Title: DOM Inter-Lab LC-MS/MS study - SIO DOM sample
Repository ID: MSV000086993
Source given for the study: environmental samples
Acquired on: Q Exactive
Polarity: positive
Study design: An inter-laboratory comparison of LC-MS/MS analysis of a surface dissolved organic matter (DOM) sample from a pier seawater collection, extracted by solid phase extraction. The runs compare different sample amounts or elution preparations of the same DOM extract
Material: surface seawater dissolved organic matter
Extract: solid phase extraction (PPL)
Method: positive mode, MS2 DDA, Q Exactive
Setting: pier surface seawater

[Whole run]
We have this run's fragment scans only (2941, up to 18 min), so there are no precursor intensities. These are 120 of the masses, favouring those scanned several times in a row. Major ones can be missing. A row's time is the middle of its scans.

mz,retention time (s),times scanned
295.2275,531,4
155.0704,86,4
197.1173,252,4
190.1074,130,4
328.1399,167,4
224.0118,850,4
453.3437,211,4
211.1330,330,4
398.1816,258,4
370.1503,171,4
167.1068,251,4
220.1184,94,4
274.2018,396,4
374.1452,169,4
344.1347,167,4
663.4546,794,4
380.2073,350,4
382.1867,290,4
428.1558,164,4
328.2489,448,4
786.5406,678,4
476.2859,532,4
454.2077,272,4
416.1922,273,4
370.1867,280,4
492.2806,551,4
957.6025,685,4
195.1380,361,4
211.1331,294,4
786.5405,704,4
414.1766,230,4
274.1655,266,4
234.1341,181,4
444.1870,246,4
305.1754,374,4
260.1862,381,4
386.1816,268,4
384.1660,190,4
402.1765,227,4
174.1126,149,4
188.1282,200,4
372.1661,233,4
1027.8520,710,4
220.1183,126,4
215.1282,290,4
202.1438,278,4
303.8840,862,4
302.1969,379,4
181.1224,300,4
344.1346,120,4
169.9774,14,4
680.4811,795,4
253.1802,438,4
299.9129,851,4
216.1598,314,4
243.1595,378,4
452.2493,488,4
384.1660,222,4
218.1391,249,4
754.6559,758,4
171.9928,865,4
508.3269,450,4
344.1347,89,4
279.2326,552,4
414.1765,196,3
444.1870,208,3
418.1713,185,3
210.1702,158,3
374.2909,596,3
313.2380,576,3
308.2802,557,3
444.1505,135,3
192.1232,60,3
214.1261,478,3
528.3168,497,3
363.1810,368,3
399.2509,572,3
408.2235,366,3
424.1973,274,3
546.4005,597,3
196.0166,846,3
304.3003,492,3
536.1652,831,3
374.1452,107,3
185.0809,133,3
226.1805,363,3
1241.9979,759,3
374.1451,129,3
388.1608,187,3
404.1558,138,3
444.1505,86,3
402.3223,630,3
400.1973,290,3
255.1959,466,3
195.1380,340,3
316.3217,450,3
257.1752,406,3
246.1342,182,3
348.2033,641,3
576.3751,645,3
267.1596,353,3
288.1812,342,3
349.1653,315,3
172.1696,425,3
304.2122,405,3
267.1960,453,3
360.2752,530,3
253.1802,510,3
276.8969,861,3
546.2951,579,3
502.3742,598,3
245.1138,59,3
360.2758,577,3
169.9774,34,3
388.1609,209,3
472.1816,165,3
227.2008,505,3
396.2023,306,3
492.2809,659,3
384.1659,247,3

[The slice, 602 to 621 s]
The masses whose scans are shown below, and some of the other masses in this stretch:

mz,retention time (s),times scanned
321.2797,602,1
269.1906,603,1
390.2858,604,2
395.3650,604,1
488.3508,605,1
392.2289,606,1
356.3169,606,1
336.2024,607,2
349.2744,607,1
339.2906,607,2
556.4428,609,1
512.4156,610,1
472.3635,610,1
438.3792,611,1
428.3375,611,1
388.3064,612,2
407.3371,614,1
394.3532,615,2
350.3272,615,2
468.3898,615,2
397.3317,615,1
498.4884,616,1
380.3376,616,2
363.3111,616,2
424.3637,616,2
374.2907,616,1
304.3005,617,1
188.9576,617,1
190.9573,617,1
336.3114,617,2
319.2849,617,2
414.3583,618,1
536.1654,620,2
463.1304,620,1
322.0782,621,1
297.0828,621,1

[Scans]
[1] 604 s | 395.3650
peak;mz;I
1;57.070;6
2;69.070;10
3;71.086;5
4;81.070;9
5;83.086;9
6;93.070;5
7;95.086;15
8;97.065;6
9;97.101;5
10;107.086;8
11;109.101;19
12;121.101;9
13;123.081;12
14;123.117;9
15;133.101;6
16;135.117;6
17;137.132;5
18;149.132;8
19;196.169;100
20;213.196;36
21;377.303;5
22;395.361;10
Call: Best ion formula, uncertain: C24H47N2O2+. Estimated probability 0.82.
Annotated peaks: m/z 57.070 C4H9+ | m/z 69.070 C5H9+ | m/z 71.086 C5H11+ | m/z 81.070 C6H9+ | m/z 83.086 C6H11+ | m/z 93.070 C7H9+ | m/z 95.086 C7H11+ | m/z 97.065 C6H9O+ | m/z 97.101 C7H13+ | m/z 107.086 C8H11+ | m/z 109.101 C8H13+ | m/z 123.117 C9H15+ | m/z 133.101 C10H13+ | m/z 135.117 C10H15+ | m/z 137.132 C10H17+ | m/z 149.132 C11H17+ | m/z 196.169 C12H22NO+ | m/z 213.196 C12H25N2O+ | m/z 395.361 C24H47N2O2+ (precursor)

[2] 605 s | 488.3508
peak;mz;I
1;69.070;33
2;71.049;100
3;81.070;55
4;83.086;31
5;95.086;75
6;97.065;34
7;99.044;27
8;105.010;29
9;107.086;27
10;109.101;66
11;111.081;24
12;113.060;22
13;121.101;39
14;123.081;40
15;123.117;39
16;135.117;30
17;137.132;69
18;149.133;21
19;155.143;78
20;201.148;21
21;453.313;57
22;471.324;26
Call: Precursor loses NH3 to 471.324, H2O + NH3 to 453.313. Small ions: 155.143 C10H19O+, 149.133 C11H17+, 137.132 C10H17+, 135.117 C10H15+, 123.117 C9H15+, 113.060 C6H9O2+, 111.081 C7H11O+, 109.101 C8H13+, 107.086 C8H11+, 99.044 C5H7O2+, 97.065 C6H9O+, 95.086 C7H11+, 83.086 C6H11+, 81.070 C6H9+, 71.049 C4H7O+, 69.070 C5H9+. Ranked ion formulas (unconfirmed): C27H51ClNO4+ 0.26; C28H46N3O4+ 0.18. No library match.

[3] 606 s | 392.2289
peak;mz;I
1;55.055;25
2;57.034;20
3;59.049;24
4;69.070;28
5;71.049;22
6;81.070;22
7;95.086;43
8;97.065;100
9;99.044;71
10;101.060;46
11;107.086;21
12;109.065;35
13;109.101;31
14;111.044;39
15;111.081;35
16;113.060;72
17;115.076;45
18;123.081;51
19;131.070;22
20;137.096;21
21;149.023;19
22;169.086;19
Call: Best ion formula, uncertain: C18H34NO8+. Estimated probability 0.64.
Annotated peaks: m/z 55.055 C4H7+ | m/z 57.034 C3H5O+ | m/z 59.049 C3H7O+ | m/z 69.070 C5H9+ | m/z 71.049 C4H7O+ | m/z 81.070 C6H9+ | m/z 95.086 C7H11+ | m/z 97.065 C6H9O+ | m/z 99.044 C5H7O2+ | m/z 101.060 C5H9O2+ | m/z 107.086 C8H11+ | m/z 109.065 C7H9O+ | m/z 109.101 C8H13+ | m/z 111.044 C6H7O2+ | m/z 111.081 C7H11O+ | m/z 113.060 C6H9O2+ | m/z 115.076 C6H11O2+ | m/z 131.070 C6H11O3+ | m/z 137.096 C9H13O+ | m/z 149.023 C8H5O3+ | m/z 169.086 C9H13O3+

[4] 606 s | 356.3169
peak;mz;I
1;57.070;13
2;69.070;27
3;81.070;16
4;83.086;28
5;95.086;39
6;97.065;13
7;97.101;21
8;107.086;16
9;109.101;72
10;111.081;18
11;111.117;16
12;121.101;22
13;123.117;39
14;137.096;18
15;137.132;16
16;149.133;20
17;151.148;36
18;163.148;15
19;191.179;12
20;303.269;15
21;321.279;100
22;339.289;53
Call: C21H42NO3+; most likely C21H38O3 as [M+NH4]+. No structure assigned. Estimated probability 0.91.
Annotated peaks: m/z 57.070 C4H9+ | m/z 69.070 C5H9+ | m/z 81.070 C6H9+ | m/z 83.086 C6H11+ | m/z 95.086 C7H11+ | m/z 97.065 C6H9O+ | m/z 97.101 C7H13+ | m/z 107.086 C8H11+ | m/z 109.101 C8H13+ | m/z 111.081 C7H11O+ | m/z 111.117 C8H15+ | m/z 123.117 C9H15+ | m/z 137.096 C9H13O+ | m/z 137.132 C10H17+ | m/z 149.133 C11H17+ | m/z 151.148 C11H19+ | m/z 163.148 C12H19+ | m/z 191.179 C14H23+ | m/z 303.269 C21H35O+ loss of 2 H2O + NH3 | m/z 321.279 C21H37O2+ loss of H2O + NH3 | m/z 339.289 C21H39O3+ loss of NH3

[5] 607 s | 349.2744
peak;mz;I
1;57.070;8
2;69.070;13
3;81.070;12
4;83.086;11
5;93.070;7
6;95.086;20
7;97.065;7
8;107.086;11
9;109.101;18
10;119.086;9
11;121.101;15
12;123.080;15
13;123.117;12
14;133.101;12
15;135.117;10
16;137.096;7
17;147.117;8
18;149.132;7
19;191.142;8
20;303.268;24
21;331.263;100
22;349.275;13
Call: Composition C22H37O3+; not identified further. Estimated probability 1.00.
Annotated peaks: m/z 57.070 C4H9+ | m/z 69.070 C5H9+ | m/z 81.070 C6H9+ | m/z 83.086 C6H11+ | m/z 93.070 C7H9+ | m/z 95.086 C7H11+ | m/z 97.065 C6H9O+ | m/z 107.086 C8H11+ | m/z 109.101 C8H13+ | m/z 119.086 C9H11+ | m/z 123.117 C9H15+ | m/z 133.101 C10H13+ | m/z 135.117 C10H15+ | m/z 137.096 C9H13O+ | m/z 147.117 C11H15+ | m/z 149.132 C11H17+ | m/z 191.142 C13H19O+ | m/z 303.268 C21H35O+ loss of CH2O2 | m/z 331.263 C22H35O2+ loss of H2O | m/z 349.275 C22H37O3+ (precursor)
Possible structures for C22H36O3 [M+H]+ (probability): CC=Cc1oc(CCCCCCCCCCCCC(=O)O)c(C)c1C (in silico) (6%) | CCCC=Cc1oc(CCCCCCCCCCC(=O)O)c(C)c1C (6%) | something else (88%)

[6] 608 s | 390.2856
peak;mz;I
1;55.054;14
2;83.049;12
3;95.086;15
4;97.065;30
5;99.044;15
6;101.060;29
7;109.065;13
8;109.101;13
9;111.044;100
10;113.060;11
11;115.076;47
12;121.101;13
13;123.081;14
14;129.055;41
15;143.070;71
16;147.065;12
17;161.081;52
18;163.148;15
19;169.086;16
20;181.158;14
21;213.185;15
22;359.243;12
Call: C20H40NO6+; most likely C20H36O6 as [M+NH4]+. No structure assigned. Estimated probability 0.97.
Annotated peaks: m/z 55.054 C4H7+ | m/z 83.049 C5H7O+ | m/z 95.086 C7H11+ | m/z 97.065 C6H9O+ | m/z 99.044 C5H7O2+ | m/z 101.060 C5H9O2+ | m/z 109.065 C7H9O+ | m/z 109.101 C8H13+ | m/z 111.044 C6H7O2+ | m/z 113.060 C6H9O2+ | m/z 115.076 C6H11O2+ | m/z 129.055 C6H9O3+ | m/z 143.070 C7H11O3+ | m/z 147.065 C6H11O4+ | m/z 161.081 C7H13O4+ | m/z 163.148 C12H19+ | m/z 169.086 C9H13O3+ | m/z 181.158 C12H21O+ | m/z 213.185 C13H25O2+ | m/z 359.243 C19H35O6+ loss of CH5N

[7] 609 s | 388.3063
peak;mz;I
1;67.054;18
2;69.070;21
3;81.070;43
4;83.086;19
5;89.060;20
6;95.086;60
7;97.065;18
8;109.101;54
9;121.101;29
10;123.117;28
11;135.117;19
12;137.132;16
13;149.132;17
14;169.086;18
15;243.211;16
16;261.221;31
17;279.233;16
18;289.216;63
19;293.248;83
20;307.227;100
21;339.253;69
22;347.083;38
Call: C21H42NO5+; most likely C21H38O5 as [M+NH4]+. No structure assigned. Estimated probability 0.96.
Annotated peaks: m/z 67.054 C5H7+ | m/z 69.070 C5H9+ | m/z 81.070 C6H9+ | m/z 83.086 C6H11+ | m/z 95.086 C7H11+ | m/z 97.065 C6H9O+ | m/z 109.101 C8H13+ | m/z 123.117 C9H15+ | m/z 135.117 C10H15+ | m/z 137.132 C10H17+ | m/z 149.132 C11H17+ | m/z 169.086 C9H13O3+ | m/z 243.211 C18H27+ | m/z 261.221 C18H29O+ | m/z 279.233 C18H31O2+ | m/z 289.216 C19H29O2+ | m/z 293.248 C19H33O2+ | m/z 307.227 C19H31O3+ | m/z 339.253 C20H35O4+

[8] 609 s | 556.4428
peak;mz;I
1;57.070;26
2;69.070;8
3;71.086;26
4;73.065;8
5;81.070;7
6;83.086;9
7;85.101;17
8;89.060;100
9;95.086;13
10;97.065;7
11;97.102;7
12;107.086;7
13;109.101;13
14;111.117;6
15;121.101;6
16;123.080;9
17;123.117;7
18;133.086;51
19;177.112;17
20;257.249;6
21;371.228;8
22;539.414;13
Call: Tentatively Octaethylene glycol monododecyl ether, CCCCCCCCCCCCOCCOCCOCCOCCOCCOCCOCCOCCO or a related isomer (C28H58O9, [M+NH4]+). Estimated probability 0.52. Likely class: Organooxygen compounds.
Annotated peaks: m/z 57.070 C4H9+ | m/z 69.070 C5H9+ | m/z 71.086 C5H11+ | m/z 73.065 C4H9O+ | m/z 81.070 C6H9+ | m/z 83.086 C6H11+ | m/z 85.101 C6H13+ | m/z 89.060 C4H9O2+ | m/z 95.086 C7H11+ | m/z 97.065 C6H9O+ | m/z 97.102 C7H13+ | m/z 107.086 C8H11+ | m/z 109.101 C8H13+ | m/z 111.117 C8H15+ | m/z 123.117 C9H15+ | m/z 133.086 C6H13O3+ | m/z 177.112 C8H17O4+ | m/z 257.249 C16H33O2+ | m/z 371.228 C16H35O9+ | m/z 539.414 C28H59O9+ loss of NH3
Possible structures for C28H58O9 [M+NH4]+ (probability): Octaethylene glycol monododecyl ether, CCCCCCCCCCCCOCCOCCOCCOCCOCCOCCOCCOCCO (43%) | something else (57%)

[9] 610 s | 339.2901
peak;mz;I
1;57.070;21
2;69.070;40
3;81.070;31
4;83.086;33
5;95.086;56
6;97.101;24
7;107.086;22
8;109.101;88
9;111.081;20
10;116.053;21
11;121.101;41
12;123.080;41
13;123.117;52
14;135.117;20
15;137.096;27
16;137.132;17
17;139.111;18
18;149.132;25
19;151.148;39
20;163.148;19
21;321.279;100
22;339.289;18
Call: Comes out with scan 4, and the two masses fit one molecule, C21H38O3, as [M+NH4]+ there and [M+H]+ here. The ion is then C21H39O3+.
Annotated peaks: m/z 57.070 C4H9+ | m/z 69.070 C5H9+ | m/z 81.070 C6H9+ | m/z 83.086 C6H11+ | m/z 95.086 C7H11+ | m/z 97.101 C7H13+ | m/z 107.086 C8H11+ | m/z 109.101 C8H13+ | m/z 111.081 C7H11O+ | m/z 123.117 C9H15+ | m/z 135.117 C10H15+ | m/z 137.096 C9H13O+ | m/z 137.132 C10H17+ | m/z 139.111 C9H15O+ | m/z 149.132 C11H17+ | m/z 151.148 C11H19+ | m/z 163.148 C12H19+ | m/z 321.279 C21H37O2+ loss of H2O | m/z 339.289 C21H39O3+ (precursor)

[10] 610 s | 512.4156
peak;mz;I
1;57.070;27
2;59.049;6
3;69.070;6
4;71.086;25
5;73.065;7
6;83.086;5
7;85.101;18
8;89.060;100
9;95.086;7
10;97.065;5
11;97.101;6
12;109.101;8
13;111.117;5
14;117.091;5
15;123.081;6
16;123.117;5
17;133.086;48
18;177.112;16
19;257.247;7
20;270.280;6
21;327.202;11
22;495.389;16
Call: Tentatively Dodecylheptaglycol, CCCCCCCCCCCCOCCOCCOCCOCCOCCOCCOCCO or a related isomer (C26H54O8, [M+NH4]+). Estimated probability 0.51.
Annotated peaks: m/z 57.070 C4H9+ | m/z 59.049 C3H7O+ | m/z 69.070 C5H9+ | m/z 71.086 C5H11+ | m/z 73.065 C4H9O+ | m/z 83.086 C6H11+ | m/z 85.101 C6H13+ | m/z 89.060 C4H9O2+ | m/z 95.086 C7H11+ | m/z 97.065 C6H9O+ | m/z 97.101 C7H13+ | m/z 109.101 C8H13+ | m/z 111.117 C8H15+ | m/z 117.091 C6H13O2+ | m/z 123.117 C9H15+ | m/z 133.086 C6H13O3+ | m/z 177.112 C8H17O4+ | m/z 257.247 C16H33O2+ | m/z 270.280 C17H36NO+ | m/z 327.202 C14H31O8+ | m/z 495.389 C26H55O8+ loss of NH3

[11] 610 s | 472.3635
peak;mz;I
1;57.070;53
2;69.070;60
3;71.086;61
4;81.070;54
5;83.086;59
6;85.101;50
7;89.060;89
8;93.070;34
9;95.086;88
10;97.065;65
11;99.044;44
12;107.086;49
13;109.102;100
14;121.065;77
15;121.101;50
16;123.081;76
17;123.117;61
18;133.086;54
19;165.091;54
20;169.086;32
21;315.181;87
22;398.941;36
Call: Composition C26H50NO6+; not identified further. Estimated probability 0.96.
Annotated peaks: m/z 57.070 C4H9+ | m/z 69.070 C5H9+ | m/z 71.086 C5H11+ | m/z 81.070 C6H9+ | m/z 83.086 C6H11+ | m/z 85.101 C6H13+ | m/z 93.070 C7H9+ | m/z 95.086 C7H11+ | m/z 97.065 C6H9O+ | m/z 99.044 C5H7O2+ | m/z 107.086 C8H11+ | m/z 109.102 C8H13+ | m/z 121.065 C8H9O+ | m/z 123.117 C9H15+ | m/z 165.091 C10H13O2+ | m/z 169.086 C9H13O3+ | m/z 315.181 C16H27O6+

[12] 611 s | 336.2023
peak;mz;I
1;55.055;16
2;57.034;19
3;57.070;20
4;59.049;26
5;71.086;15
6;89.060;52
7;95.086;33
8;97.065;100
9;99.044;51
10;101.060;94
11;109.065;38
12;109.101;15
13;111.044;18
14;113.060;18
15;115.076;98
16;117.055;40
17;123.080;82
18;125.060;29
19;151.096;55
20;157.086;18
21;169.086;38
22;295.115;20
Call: C15H30NO7+; most likely C15H26O7 as [M+NH4]+. No structure assigned. Estimated probability 0.87.
Annotated peaks: m/z 55.055 C4H7+ | m/z 57.034 C3H5O+ | m/z 57.070 C4H9+ | m/z 59.049 C3H7O+ | m/z 71.086 C5H11+ | m/z 89.060 C4H9O2+ | m/z 95.086 C7H11+ | m/z 97.065 C6H9O+ | m/z 99.044 C5H7O2+ | m/z 101.060 C5H9O2+ | m/z 109.065 C7H9O+ | m/z 109.101 C8H13+ | m/z 111.044 C6H7O2+ | m/z 113.060 C6H9O2+ | m/z 115.076 C6H11O2+ | m/z 117.055 C5H9O3+ | m/z 125.060 C7H9O2+ | m/z 151.096 C6H15O4+ | m/z 157.086 C8H13O3+ | m/z 169.086 C9H13O3+

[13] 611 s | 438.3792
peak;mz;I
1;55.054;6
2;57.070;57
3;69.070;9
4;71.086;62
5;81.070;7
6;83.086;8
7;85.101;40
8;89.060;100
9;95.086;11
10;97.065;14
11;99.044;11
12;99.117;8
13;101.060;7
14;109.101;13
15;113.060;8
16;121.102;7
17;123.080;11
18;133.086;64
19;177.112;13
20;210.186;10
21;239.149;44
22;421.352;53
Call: C23H52NO6+; most likely C23H48O6 as [M+NH4]+. No structure assigned. Estimated probability 0.95.
Annotated peaks: m/z 55.054 C4H7+ | m/z 57.070 C4H9+ | m/z 69.070 C5H9+ | m/z 71.086 C5H11+ | m/z 81.070 C6H9+ | m/z 83.086 C6H11+ | m/z 85.101 C6H13+ | m/z 95.086 C7H11+ | m/z 97.065 C6H9O+ | m/z 99.044 C5H7O2+ | m/z 99.117 C7H15+ | m/z 101.060 C5H9O2+ | m/z 109.101 C8H13+ | m/z 113.060 C6H9O2+ | m/z 210.186 C13H24NO+ | m/z 239.149 C10H23O6+ | m/z 421.352 C23H49O6+ loss of NH3

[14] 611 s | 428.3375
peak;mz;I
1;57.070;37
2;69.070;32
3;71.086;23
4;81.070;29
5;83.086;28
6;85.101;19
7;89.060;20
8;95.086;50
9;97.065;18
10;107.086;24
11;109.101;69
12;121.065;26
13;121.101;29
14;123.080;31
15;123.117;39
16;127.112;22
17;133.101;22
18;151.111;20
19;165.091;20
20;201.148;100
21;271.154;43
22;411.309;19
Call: C24H46NO5+; most likely C24H42O5 as [M+NH4]+. No structure assigned. Estimated probability 0.90.
Annotated peaks: m/z 57.070 C4H9+ | m/z 69.070 C5H9+ | m/z 71.086 C5H11+ | m/z 81.070 C6H9+ | m/z 83.086 C6H11+ | m/z 85.101 C6H13+ | m/z 95.086 C7H11+ | m/z 97.065 C6H9O+ | m/z 107.086 C8H11+ | m/z 109.101 C8H13+ | m/z 121.065 C8H9O+ | m/z 123.117 C9H15+ | m/z 127.112 C8H15O+ | m/z 133.101 C10H13+ | m/z 151.111 C10H15O+ | m/z 165.091 C10H13O2+ | m/z 201.148 C11H21O3+ | m/z 271.154 C14H23O5+

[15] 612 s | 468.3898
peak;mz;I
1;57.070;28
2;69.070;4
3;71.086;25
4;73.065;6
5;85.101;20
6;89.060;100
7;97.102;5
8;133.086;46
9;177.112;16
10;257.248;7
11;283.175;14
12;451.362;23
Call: Tentatively Hexaethylene glycol monododecyl ether, CCCCCCCCCCCCOCCOCCOCCOCCOCCOCCO or a related isomer (C24H50O7, [M+NH4]+). Estimated probability 0.56.
Annotated peaks: m/z 57.070 C4H9+ | m/z 69.070 C5H9+ | m/z 71.086 C5H11+ | m/z 73.065 C4H9O+ | m/z 85.101 C6H13+ | m/z 97.102 C7H13+ | m/z 257.248 C16H33O2+ | m/z 283.175 C12H27O7+ | m/z 451.362 C24H51O7+ loss of NH3

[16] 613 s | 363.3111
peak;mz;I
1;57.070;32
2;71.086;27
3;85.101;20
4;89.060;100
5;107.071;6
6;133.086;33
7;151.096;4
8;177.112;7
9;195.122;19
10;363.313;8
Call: C20H42O5, seen as [M+H]+. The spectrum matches 3,6,9,12-Tetraoxatetracosan-1-ol, CCCCCCCCCCCCOCCOCCOCCOCCO (MSI level 2). Chain isomers are possible.
Annotated peaks: m/z 57.070 C4H9+ | m/z 71.086 C5H11+ | m/z 85.101 C6H13+ | m/z 107.071 C4H11O3+ | m/z 151.096 C6H15O4+ | m/z 195.122 C8H19O5+ | m/z 363.313 C20H43O5+ (precursor)

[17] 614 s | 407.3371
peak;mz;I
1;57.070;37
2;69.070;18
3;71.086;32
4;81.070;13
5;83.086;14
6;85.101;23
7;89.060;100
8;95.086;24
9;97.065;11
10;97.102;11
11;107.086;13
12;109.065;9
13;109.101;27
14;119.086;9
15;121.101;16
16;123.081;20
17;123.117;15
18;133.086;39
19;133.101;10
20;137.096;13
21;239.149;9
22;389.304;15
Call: Likely Laureth-5, CCCCCCCCCCCCOCCOCCOCCOCCOCCO or a close isomer (C22H46O6, [M+H]+). Estimated probability 0.76.
Annotated peaks: m/z 57.070 C4H9+ | m/z 69.070 C5H9+ | m/z 71.086 C5H11+ | m/z 81.070 C6H9+ | m/z 83.086 C6H11+ | m/z 85.101 C6H13+ | m/z 95.086 C7H11+ | m/z 97.065 C6H9O+ | m/z 97.102 C7H13+ | m/z 107.086 C8H11+ | m/z 109.065 C7H9O+ | m/z 109.101 C8H13+ | m/z 119.086 C9H11+ | m/z 123.117 C9H15+ | m/z 133.101 C10H13+ | m/z 137.096 C9H13O+ | m/z 239.149 C10H23O6+

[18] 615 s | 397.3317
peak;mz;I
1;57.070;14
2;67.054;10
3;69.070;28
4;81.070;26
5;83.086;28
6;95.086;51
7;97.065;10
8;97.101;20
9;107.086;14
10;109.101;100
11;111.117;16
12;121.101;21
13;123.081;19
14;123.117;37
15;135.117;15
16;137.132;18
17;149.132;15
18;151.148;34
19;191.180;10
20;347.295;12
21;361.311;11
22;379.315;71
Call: C24H45O4+; most likely C24H44O4 as [M+H]+. No structure assigned. Estimated probability 0.81.
Annotated peaks: m/z 57.070 C4H9+ | m/z 67.054 C5H7+ | m/z 69.070 C5H9+ | m/z 81.070 C6H9+ | m/z 83.086 C6H11+ | m/z 95.086 C7H11+ | m/z 97.065 C6H9O+ | m/z 97.101 C7H13+ | m/z 107.086 C8H11+ | m/z 109.101 C8H13+ | m/z 111.117 C8H15+ | m/z 123.117 C9H15+ | m/z 135.117 C10H15+ | m/z 137.132 C10H17+ | m/z 149.132 C11H17+ | m/z 151.148 C11H19+ | m/z 191.180 C14H23+ | m/z 347.295 C23H39O2+ | m/z 361.311 C24H41O2+ loss of 2 H2O

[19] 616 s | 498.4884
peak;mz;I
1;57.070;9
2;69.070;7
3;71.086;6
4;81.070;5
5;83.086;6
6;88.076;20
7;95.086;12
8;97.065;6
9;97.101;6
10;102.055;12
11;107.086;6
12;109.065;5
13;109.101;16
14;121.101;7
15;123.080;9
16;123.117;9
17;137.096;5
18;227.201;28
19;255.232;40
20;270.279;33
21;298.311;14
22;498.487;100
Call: Precursor ion composition C31H64NO3+; no structure assigned.
Annotated peaks: m/z 57.070 C4H9+ | m/z 69.070 C5H9+ | m/z 71.086 C5H11+ | m/z 81.070 C6H9+ | m/z 83.086 C6H11+ | m/z 88.076 C4H10NO+ | m/z 95.086 C7H11+ | m/z 97.065 C6H9O+ | m/z 97.101 C7H13+ | m/z 102.055 C4H8NO2+ | m/z 107.086 C8H11+ | m/z 109.065 C7H9O+ | m/z 109.101 C8H13+ | m/z 123.117 C9H15+ | m/z 137.096 C9H13O+ | m/z 227.201 C14H27O2+ | m/z 255.232 C16H31O2+ | m/z 270.279 C17H36NO+ | m/z 298.311 C19H40NO+ | m/z 498.487 C31H64NO3+ (precursor)

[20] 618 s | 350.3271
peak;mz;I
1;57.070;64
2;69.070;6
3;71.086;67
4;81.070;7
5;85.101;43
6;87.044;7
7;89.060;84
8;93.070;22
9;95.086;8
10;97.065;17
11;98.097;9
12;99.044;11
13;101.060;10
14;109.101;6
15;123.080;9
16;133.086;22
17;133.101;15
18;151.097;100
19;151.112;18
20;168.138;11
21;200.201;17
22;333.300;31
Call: Tentatively 2-[2-(2-tridecoxyethoxy)ethoxy]ethanol, CCCCCCCCCCCCCOCCOCCOCCO or a related isomer (C19H40O4, [M+NH4]+). Estimated probability 0.54.
Annotated peaks: m/z 57.070 C4H9+ | m/z 69.070 C5H9+ | m/z 71.086 C5H11+ | m/z 81.070 C6H9+ | m/z 85.101 C6H13+ | m/z 87.044 C4H7O2+ | m/z 93.070 C7H9+ | m/z 95.086 C7H11+ | m/z 97.065 C6H9O+ | m/z 99.044 C5H7O2+ | m/z 101.060 C5H9O2+ | m/z 109.101 C8H13+ | m/z 133.101 C10H13+ | m/z 151.097 C6H15O4+ | m/z 151.112 C10H15O+ | m/z 168.138 C10H18NO+ | m/z 333.300 C19H41O4+ loss of NH3

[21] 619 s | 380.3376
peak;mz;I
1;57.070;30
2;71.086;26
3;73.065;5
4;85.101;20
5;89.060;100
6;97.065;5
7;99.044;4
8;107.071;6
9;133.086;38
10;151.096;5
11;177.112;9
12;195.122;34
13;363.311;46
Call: Comes out with scan 16, and together they fit one molecule, C20H42O5, as [M+H]+ there and [M+NH4]+ here. Likely 3,6,9,12-Tetraoxatetracosan-1-ol, CCCCCCCCCCCCOCCOCCOCCOCCO or a close isomer (C20H42O5, [M+NH4]+). Estimated probability 0.80.
Annotated peaks: m/z 57.070 C4H9+ | m/z 71.086 C5H11+ | m/z 73.065 C4H9O+ | m/z 85.101 C6H13+ | m/z 97.065 C6H9O+ | m/z 99.044 C5H7O2+ | m/z 107.071 C4H11O3+ | m/z 151.096 C6H15O4+ | m/z 195.122 C8H19O5+ | m/z 363.311 C20H43O5+ loss of NH3

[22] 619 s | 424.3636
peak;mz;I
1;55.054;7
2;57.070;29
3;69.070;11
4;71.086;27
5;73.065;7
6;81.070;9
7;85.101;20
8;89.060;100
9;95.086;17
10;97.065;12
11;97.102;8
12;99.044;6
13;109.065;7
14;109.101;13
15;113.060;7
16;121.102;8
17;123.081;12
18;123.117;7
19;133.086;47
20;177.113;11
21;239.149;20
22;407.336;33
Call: Comes out with scan 17, and the two masses fit one molecule, C22H46O6, as [M+H]+ there and [M+NH4]+ here. Tentatively Laureth-5, CCCCCCCCCCCCOCCOCCOCCOCCOCCO or a related isomer (C22H46O6, [M+NH4]+). Estimated probability 0.65.
Annotated peaks: m/z 55.054 C4H7+ | m/z 57.070 C4H9+ | m/z 69.070 C5H9+ | m/z 71.086 C5H11+ | m/z 73.065 C4H9O+ | m/z 81.070 C6H9+ | m/z 85.101 C6H13+ | m/z 95.086 C7H11+ | m/z 97.065 C6H9O+ | m/z 97.102 C7H13+ | m/z 99.044 C5H7O2+ | m/z 109.065 C7H9O+ | m/z 109.101 C8H13+ | m/z 113.060 C6H9O2+ | m/z 123.117 C9H15+ | m/z 239.149 C10H23O6+ | m/z 407.336 C22H47O6+ loss of NH3

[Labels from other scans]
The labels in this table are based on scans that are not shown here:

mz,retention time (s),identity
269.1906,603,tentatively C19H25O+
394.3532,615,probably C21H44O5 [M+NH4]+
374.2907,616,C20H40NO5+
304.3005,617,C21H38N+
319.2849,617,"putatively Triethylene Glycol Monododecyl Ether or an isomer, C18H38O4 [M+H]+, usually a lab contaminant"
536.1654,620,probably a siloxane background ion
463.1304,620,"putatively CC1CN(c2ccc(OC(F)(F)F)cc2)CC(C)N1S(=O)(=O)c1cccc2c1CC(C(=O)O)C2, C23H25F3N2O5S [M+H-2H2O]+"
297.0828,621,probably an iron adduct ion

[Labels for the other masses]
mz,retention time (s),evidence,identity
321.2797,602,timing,probably [M+H-H2O]+ of the molecule that gives 339.2906 (C21H38O3)
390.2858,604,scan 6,probably C20H36O6 [M+NH4]+
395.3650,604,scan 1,tentatively C24H47N2O2+
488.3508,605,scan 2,not assigned
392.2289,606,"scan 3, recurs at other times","tentatively C18H34NO8+ (perhaps background, or a peak's tail)"
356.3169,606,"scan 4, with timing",probably [M+NH4]+ of the molecule that gives 339.2906 (C21H38O3)
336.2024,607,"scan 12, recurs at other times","probably C15H26O7 [M+NH4]+ (perhaps background, or a peak's tail)"
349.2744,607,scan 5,C22H37O3+
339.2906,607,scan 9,probably C21H38O3 [M+H]+
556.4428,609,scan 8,"tentatively Octaethylene glycol monododecyl ether or an isomer, C28H58O9 [M+NH4]+, usually a lab contaminant"
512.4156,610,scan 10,"tentatively Dodecylheptaglycol or an isomer, C26H54O8 [M+NH4]+, usually a lab contaminant"
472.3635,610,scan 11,C26H50NO6+
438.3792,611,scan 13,probably C23H48O6 [M+NH4]+
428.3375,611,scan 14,probably C24H42O5 [M+NH4]+
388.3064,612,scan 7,probably C21H38O5 [M+NH4]+
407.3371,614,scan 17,"likely Laureth-5 or an isomer, C22H46O6 [M+H]+, usually a lab contaminant"
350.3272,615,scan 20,"tentatively 2-[2-(2-tridecoxyethoxy)ethoxy]ethanol or an isomer, C19H40O4 [M+NH4]+, usually a lab contaminant"
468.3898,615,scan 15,"tentatively Hexaethylene glycol monododecyl ether or an isomer, C24H50O7 [M+NH4]+, usually a lab contaminant"
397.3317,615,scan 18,probably C24H44O4 [M+H]+
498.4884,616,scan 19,C31H64NO3+
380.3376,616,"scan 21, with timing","probably [M+NH4]+ of the molecule that gives 363.3111 (putatively 3,6,9,12-Tetraoxatetracosan-1-ol or an isomer), usually a lab contaminant"
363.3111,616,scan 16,"putatively 3,6,9,12-Tetraoxatetracosan-1-ol or an isomer, C20H42O5 [M+H]+, usually a lab contaminant"
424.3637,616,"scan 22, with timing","probably [M+NH4]+ of the molecule that gives 407.3371 (likely Laureth-5 or an isomer), usually a lab contaminant"
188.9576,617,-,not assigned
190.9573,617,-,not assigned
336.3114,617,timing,"probably [M+NH4]+ of the molecule that gives 319.2849 (putatively Triethylene Glycol Monododecyl Ether or an isomer), usually a lab contaminant"
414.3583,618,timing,probably [M+NH4]+ of the molecule that gives 397.3317 (C24H44O4)
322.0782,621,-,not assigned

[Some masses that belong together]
- At 607 s, 3 masses probably come from one molecule, C21H38O3: 339.2906 [M+H]+, 356.3169 [M+NH4]+ and 321.2797 [M+H-H2O]+.
- At 614 s, 2 masses probably come from one molecule, likely Laureth-5 or an isomer (C22H46O6), usually a lab contaminant: 407.3371 [M+H]+ and 424.3637 [M+NH4]+.
- At 615 s, 2 masses probably come from one molecule, C24H44O4: 397.3317 [M+H]+ and 414.3583 [M+NH4]+.
- At 616 s, 2 masses probably come from one molecule, putatively 3,6,9,12-Tetraoxatetracosan-1-ol or an isomer (C20H42O5), usually a lab contaminant: 363.3111 [M+H]+ and 380.3376 [M+NH4]+.
- At 617 s, 2 masses probably come from one molecule, putatively Triethylene Glycol Monododecyl Ether or an isomer (C18H38O4), usually a lab contaminant: 319.2849 [M+H]+ and 336.3114 [M+NH4]+.